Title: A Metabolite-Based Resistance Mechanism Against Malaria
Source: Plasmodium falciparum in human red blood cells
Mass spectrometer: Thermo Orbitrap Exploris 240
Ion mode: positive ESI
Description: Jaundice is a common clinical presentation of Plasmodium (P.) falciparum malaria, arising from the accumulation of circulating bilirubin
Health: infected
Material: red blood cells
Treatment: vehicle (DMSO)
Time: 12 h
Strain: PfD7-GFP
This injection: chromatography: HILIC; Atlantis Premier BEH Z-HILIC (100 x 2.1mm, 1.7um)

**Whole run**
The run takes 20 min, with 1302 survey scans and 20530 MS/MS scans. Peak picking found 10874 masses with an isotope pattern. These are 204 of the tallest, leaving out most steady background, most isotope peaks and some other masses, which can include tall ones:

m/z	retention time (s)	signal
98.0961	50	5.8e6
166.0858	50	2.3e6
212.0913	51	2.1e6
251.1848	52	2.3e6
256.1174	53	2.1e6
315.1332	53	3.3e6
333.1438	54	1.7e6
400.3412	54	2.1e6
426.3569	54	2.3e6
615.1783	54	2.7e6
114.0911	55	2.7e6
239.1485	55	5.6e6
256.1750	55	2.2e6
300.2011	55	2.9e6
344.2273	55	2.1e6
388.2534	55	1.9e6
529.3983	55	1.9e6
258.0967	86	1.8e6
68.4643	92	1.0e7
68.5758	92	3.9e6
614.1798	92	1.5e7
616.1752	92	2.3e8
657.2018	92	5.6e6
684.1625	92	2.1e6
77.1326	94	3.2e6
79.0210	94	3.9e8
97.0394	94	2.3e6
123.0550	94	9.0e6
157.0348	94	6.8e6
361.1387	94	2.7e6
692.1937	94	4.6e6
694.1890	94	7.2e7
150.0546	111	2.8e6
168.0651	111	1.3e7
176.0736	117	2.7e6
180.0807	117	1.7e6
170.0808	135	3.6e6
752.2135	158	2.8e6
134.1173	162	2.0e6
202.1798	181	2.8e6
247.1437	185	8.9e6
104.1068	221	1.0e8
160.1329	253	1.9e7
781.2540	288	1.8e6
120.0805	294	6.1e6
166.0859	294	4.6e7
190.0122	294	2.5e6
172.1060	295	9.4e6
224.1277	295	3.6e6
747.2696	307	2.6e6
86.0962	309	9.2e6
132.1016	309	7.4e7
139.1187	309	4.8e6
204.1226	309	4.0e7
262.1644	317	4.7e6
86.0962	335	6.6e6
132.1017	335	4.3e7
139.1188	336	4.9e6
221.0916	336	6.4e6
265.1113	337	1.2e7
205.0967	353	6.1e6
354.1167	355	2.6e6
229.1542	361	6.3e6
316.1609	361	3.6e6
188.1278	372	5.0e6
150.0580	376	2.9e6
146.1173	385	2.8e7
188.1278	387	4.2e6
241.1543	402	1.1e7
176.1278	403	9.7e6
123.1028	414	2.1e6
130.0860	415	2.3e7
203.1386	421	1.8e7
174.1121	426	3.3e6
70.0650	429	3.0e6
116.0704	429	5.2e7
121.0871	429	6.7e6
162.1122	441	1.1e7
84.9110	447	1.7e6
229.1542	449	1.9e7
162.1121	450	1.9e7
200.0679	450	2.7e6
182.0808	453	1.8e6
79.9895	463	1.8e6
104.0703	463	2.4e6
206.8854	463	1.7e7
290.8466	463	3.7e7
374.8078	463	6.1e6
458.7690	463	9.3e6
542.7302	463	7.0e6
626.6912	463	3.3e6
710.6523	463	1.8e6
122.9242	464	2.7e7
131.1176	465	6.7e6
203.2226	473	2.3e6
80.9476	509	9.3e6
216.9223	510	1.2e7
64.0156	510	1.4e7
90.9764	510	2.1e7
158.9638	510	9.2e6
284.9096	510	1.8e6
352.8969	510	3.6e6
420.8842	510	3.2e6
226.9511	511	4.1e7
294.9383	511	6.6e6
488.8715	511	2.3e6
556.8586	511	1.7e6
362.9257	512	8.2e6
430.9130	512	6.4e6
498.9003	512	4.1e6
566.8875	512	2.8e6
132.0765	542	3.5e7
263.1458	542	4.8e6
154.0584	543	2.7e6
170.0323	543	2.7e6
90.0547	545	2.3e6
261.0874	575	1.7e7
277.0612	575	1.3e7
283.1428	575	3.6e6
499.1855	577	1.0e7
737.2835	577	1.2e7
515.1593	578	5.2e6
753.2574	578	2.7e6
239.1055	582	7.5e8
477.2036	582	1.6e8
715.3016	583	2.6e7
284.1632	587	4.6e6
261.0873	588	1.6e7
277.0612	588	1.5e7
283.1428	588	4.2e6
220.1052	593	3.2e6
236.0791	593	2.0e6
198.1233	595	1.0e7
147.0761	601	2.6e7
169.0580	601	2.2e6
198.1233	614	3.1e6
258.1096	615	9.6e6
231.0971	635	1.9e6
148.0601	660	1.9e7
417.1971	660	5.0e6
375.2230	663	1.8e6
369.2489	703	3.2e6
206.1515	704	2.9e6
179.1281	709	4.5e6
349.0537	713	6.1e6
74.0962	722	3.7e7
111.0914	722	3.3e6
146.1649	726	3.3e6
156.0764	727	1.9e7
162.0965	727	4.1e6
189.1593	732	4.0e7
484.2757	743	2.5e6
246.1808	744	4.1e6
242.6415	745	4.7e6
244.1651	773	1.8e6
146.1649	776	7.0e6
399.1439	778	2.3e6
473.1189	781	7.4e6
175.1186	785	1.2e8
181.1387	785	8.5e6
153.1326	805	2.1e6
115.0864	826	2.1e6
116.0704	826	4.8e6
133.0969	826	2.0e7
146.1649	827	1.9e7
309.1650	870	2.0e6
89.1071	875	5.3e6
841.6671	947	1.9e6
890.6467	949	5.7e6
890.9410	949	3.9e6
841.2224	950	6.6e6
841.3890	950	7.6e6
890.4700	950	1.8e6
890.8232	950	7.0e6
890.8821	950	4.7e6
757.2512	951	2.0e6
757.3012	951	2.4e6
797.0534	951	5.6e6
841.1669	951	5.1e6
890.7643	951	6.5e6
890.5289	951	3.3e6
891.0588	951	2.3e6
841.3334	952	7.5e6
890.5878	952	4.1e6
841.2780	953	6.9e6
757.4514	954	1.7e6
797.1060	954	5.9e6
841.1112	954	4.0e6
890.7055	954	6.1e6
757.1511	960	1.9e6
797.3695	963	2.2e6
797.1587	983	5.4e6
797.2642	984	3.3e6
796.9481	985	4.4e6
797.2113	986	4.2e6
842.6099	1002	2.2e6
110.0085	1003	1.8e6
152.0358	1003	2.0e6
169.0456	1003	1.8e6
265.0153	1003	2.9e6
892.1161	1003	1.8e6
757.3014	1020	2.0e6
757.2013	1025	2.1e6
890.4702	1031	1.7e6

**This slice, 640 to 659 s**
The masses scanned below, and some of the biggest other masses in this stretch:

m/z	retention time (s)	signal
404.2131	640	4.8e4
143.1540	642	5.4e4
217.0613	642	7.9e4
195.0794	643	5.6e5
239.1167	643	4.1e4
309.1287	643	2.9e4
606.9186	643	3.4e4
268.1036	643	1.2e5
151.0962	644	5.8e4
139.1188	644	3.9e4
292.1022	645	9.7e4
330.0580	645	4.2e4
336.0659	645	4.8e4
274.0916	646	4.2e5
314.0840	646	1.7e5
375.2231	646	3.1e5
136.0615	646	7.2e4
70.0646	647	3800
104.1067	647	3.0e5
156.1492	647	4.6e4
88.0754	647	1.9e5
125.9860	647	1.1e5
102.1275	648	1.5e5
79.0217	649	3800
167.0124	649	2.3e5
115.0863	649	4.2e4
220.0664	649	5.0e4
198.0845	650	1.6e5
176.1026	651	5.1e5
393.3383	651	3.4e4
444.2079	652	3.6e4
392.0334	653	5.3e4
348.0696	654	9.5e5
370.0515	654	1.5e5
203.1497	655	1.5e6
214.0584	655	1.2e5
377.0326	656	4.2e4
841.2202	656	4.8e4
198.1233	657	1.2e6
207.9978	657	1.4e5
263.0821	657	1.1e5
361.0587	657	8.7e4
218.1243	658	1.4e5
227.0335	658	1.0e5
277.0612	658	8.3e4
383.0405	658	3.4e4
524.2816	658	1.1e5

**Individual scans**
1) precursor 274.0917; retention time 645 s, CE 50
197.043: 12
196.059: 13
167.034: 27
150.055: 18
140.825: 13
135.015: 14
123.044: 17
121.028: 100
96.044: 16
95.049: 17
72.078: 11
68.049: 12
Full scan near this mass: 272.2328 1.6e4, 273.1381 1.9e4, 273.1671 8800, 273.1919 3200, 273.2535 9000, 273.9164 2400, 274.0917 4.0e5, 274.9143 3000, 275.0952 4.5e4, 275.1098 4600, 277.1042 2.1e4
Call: The ion is C11H16NO7+. Estimated probability 1.00. Likely class: Carboxylic acids and derivatives.
Assigned peaks: 68.049 C4H6N+; 95.049 C6H7O+; 96.044 C5H6NO+; 121.028 C7H5O2+; 123.044 C7H7O2+; 150.055 C8H8NO2+; 167.034 C8H7O4+; 196.059 C9H10NO4+ loss of C2H6O3; 197.043 C9H9O5+ loss of C2H7NO2

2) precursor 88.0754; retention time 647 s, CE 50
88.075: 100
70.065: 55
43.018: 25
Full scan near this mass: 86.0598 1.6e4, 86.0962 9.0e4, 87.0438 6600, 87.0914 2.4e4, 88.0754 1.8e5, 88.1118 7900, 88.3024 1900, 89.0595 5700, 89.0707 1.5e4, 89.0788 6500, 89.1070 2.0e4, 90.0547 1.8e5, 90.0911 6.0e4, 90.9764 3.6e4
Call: The ion is C4H10NO+. Possibly formed in the source. Estimated probability 1.00.
Assigned peaks: 43.018 C2H3O+ loss of C2H7N; 70.065 C4H8N+ loss of H2O; 88.075 C4H10NO+ (precursor)

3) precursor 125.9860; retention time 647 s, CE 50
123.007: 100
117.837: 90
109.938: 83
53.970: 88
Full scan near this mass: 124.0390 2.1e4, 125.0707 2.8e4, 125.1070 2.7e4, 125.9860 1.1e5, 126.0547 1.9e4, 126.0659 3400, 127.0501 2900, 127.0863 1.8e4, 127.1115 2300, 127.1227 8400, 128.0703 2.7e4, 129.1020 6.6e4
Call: Likely inorganic or metal-containing ion. Estimated probability 0.65.

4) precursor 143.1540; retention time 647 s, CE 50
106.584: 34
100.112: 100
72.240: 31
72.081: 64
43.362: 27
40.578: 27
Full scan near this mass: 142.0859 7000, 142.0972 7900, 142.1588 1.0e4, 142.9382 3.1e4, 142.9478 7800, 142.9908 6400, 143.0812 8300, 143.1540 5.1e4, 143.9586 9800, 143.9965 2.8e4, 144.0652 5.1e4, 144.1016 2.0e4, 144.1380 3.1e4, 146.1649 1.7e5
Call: The ion is C8H19N2+. Estimated probability 1.00. The spectrum may be mixed.
Assigned peaks: 72.081 C4H10N+ loss of C4H9N; 100.112 C6H14N+ loss of C2H5N

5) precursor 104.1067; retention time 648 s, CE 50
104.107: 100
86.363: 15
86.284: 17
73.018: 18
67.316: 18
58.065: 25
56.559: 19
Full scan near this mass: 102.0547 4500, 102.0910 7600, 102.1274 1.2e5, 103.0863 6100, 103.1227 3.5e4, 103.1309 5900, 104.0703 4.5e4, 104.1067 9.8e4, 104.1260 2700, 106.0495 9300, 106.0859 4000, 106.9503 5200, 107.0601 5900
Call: The ion is C5H14NO+. Another ion of the same compound would help confirm this.

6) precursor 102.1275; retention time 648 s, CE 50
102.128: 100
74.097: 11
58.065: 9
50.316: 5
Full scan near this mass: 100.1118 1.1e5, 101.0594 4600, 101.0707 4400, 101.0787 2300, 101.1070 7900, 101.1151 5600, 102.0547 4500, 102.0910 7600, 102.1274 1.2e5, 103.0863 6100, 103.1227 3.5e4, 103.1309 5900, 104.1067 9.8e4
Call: C6H16N+; most likely C6H15N as [M+H]+. No structure assigned. Estimated probability 0.91. Likely class: Organonitrogen compounds.
Assigned peaks: 58.065 C3H8N+ loss of C3H8; 74.097 C4H12N+ loss of C2H4; 102.128 C6H16N+ (precursor)
Structure candidates for C6H15N [M+H]+, most likely first: 0.49 Triethylamine, CCN(CC)CC; 0.51 none of these

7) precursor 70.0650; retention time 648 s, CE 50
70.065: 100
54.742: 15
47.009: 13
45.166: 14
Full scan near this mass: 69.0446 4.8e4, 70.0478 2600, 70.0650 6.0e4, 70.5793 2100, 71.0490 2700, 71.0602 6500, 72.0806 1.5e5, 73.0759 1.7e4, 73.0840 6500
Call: The ion is C4H8N+. Possibly formed in the source.

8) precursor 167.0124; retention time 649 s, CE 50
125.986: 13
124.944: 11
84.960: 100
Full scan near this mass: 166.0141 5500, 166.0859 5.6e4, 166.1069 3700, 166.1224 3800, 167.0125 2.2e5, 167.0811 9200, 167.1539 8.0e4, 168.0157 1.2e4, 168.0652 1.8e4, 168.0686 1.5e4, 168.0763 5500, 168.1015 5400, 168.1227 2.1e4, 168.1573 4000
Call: Likely inorganic or metal-containing ion. This scan alone may not settle the call. Estimated probability 0.78.

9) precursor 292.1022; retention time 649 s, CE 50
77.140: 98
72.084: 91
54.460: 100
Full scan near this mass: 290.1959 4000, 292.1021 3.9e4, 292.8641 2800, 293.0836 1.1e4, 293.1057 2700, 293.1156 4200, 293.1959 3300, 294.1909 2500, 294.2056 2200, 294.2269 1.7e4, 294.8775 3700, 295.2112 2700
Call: Ion formula probably C11H18NO8+. Another ion of the same compound would help confirm this. Some main peaks are unassigned, so the spectrum may be mixed.

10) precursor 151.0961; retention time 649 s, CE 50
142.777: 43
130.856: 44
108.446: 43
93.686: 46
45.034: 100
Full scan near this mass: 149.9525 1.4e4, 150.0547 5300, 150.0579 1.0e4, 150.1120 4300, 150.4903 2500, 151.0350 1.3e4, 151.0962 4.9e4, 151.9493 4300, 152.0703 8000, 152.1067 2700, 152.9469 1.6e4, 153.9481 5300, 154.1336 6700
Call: The ion is C6H15O4+. This scan alone may not settle the call. Some main peaks are unassigned, so the spectrum may be mixed.

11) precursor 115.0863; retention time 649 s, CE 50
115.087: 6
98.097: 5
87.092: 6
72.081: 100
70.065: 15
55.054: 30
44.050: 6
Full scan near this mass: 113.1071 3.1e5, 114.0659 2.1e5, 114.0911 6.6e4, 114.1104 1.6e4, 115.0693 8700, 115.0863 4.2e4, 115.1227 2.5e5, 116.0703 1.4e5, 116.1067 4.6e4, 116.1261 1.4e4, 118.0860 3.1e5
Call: C5H11N2O+; most likely C5H10N2O as [M+H]+. No structure assigned. Estimated probability 0.90. The spectrum may be mixed.
Assigned peaks: 44.050 C2H6N+ loss of C3H5NO; 55.054 C4H7+ loss of CH4N2O; 70.065 C4H8N+ loss of CH3NO; 72.081 C4H10N+ loss of HNCO; 87.092 C4H11N2+ loss of CO; 115.087 C5H11N2O+ (precursor)

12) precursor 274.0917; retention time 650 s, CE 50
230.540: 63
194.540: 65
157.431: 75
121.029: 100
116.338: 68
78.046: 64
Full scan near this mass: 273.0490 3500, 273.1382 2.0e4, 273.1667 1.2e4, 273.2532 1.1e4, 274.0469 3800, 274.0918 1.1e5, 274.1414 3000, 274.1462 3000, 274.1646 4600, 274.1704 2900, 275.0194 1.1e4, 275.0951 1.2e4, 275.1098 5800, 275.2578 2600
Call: The ion is C11H16NO7+. This scan alone may not settle the call. Some main peaks are unassigned, so the spectrum may be mixed.

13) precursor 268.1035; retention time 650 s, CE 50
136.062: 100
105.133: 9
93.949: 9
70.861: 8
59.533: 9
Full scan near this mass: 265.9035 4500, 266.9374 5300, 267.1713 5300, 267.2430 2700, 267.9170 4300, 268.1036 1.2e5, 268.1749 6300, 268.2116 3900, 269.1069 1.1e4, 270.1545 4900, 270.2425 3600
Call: The ion is C10H14N5O4+. Estimated probability 0.97.
Assigned peaks: 136.062 C5H6N5+
Structure candidates for C10H13N5O4 [M+H]+, most likely first: 0.16 2-(hydroxymethyl)-5-(2-imino-1H-purin-9-yl)oxolane-3,4-diol, N=c1nc2c(c[nH]1)ncn2C1OC(CO)C(O)C1O; 0.05 Adenosine, Nc1ncnc2c1ncn2C1OC(CO)C(O)C1O; 0.05 2-(6-aminopurin-9-yl)oxane-3,4,5-triol, Nc1ncnc2c1ncn2C1OCC(O)C(O)C1O; 0.74 none of these

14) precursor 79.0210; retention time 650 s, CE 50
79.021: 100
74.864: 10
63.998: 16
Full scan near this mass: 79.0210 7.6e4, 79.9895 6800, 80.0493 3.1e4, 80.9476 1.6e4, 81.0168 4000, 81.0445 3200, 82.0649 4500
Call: [M+H]+ of C2H6OS, probably Dimethyl sulfoxide, C[S+](C)[O-]. This scan alone may not settle the call. Estimated probability 0.83.
Structure candidates for C2H6OS [M+H]+, most likely first: 0.83 Dimethyl sulfoxide, C[S+](C)[O-]; 0.03 2-Mercaptoethanol, OCCS; 0.14 none of these

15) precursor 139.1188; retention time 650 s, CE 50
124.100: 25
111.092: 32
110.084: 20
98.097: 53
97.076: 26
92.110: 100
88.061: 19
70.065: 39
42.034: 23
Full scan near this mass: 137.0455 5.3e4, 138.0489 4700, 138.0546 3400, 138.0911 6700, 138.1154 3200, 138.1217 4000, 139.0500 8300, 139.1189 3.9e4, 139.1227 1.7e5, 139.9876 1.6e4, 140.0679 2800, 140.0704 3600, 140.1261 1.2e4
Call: Unassigned. The spectrum may be mixed.

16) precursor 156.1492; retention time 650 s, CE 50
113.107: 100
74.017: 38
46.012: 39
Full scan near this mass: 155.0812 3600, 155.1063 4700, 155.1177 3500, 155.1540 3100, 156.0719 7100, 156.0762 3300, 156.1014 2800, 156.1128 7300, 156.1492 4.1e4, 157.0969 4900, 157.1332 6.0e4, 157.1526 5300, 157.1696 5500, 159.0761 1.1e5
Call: C8H18N3+; most likely C8H17N3 as [M+H]+. No structure assigned. Estimated probability 0.72.
Assigned peaks: 113.107 C6H13N2+ loss of C2H5N

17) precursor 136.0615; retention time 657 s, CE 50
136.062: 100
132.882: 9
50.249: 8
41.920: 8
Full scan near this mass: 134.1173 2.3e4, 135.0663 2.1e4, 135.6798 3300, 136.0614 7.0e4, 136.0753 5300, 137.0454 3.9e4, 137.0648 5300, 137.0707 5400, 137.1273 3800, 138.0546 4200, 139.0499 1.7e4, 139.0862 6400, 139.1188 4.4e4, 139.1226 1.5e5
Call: The ion is C5H6N5+. This scan alone may not settle the call.

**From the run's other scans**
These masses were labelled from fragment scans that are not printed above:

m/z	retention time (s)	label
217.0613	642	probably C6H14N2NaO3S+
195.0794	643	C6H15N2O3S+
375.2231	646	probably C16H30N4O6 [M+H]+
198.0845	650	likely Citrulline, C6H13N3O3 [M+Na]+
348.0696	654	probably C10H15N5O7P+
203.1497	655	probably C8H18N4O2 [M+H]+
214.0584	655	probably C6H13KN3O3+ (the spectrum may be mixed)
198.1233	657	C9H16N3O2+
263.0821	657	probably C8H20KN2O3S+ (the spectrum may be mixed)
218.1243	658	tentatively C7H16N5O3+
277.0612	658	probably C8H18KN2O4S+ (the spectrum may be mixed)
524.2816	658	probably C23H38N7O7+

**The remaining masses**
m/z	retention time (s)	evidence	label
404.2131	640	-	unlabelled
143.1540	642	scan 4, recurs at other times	C8H19N2+ (the spectrum may be mixed) (perhaps background, or a peak's tail)
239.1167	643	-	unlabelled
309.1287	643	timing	probably [M+NH4]+ of the molecule that gives 292.1022 (tentatively C11H17NO8)
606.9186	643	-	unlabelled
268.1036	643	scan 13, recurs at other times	C10H14N5O4+ (perhaps background, or a peak's tail)
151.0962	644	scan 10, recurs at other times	probably C6H15O4+ (the spectrum may be mixed) (perhaps background, or a peak's tail)
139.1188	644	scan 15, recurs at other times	unlabelled (perhaps background, or a peak's tail)
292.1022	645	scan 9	tentatively C11H18NO8+ (the spectrum may be mixed), which with 314.0840, 309.1287, 330.0580 and 336.0659 fits [M+H]+ of C11H17NO8
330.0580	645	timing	probably [M+K]+ of the molecule that gives 292.1022 (tentatively C11H17NO8)
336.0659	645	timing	probably [M+2Na-H]+ of the molecule that gives 292.1022 (tentatively C11H17NO8)
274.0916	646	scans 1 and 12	C11H16NO7+
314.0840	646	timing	probably [M+Na]+ of the molecule that gives 292.1022 (tentatively C11H17NO8)
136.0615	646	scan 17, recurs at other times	probably C5H6N5+ (perhaps background, or a peak's tail)
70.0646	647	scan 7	probably C4H8N+
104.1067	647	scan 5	probably C5H14NO+
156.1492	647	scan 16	probably C8H17N3 [M+H]+
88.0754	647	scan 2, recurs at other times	C4H10NO+ (perhaps background, or a peak's tail)
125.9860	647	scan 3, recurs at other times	probably an inorganic or metal-containing ion (perhaps background, or a peak's tail)
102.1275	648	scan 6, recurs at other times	probably C6H15N [M+H]+ (perhaps background, or a peak's tail)
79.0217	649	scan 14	likely Dimethyl sulfoxide, C2H6OS [M+H]+, usually a lab contaminant
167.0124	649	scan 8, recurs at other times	probably an inorganic or metal-containing ion (perhaps background, or a peak's tail)
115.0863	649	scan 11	probably C5H10N2O [M+H]+ (the spectrum may be mixed)
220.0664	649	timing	probably [M+2Na-H]+ of the molecule that gives 198.0845 (likely Citrulline)
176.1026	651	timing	probably [M+H]+ of the molecule that gives 198.0845 (likely Citrulline)
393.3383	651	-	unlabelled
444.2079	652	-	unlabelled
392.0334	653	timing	probably [M+2Na-H]+ of the molecule that gives 348.0696 (C10H14N5O7P)
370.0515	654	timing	probably [M+Na]+ of the molecule that gives 348.0696 (C10H14N5O7P)
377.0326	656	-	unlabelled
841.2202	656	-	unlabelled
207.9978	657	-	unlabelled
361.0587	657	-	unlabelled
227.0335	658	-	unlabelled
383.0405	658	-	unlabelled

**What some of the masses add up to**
- At 645 s, 5 masses probably come from one molecule, C11H17NO8: 292.1022 [M+H]+, 314.0840 [M+Na]+, 309.1287 [M+NH4]+, 330.0580 [M+K]+ and 336.0659 [M+2Na-H]+.
- At 650 s, 3 masses probably come from one molecule, likely Citrulline (C6H13N3O3): 198.0845 [M+Na]+, 176.1026 [M+H]+ and 220.0664 [M+2Na-H]+.
- At 654 s, 3 masses probably come from one molecule, C10H14N5O7P: 348.0696 [M+H]+, 370.0515 [M+Na]+ and 392.0334 [M+2Na-H]+.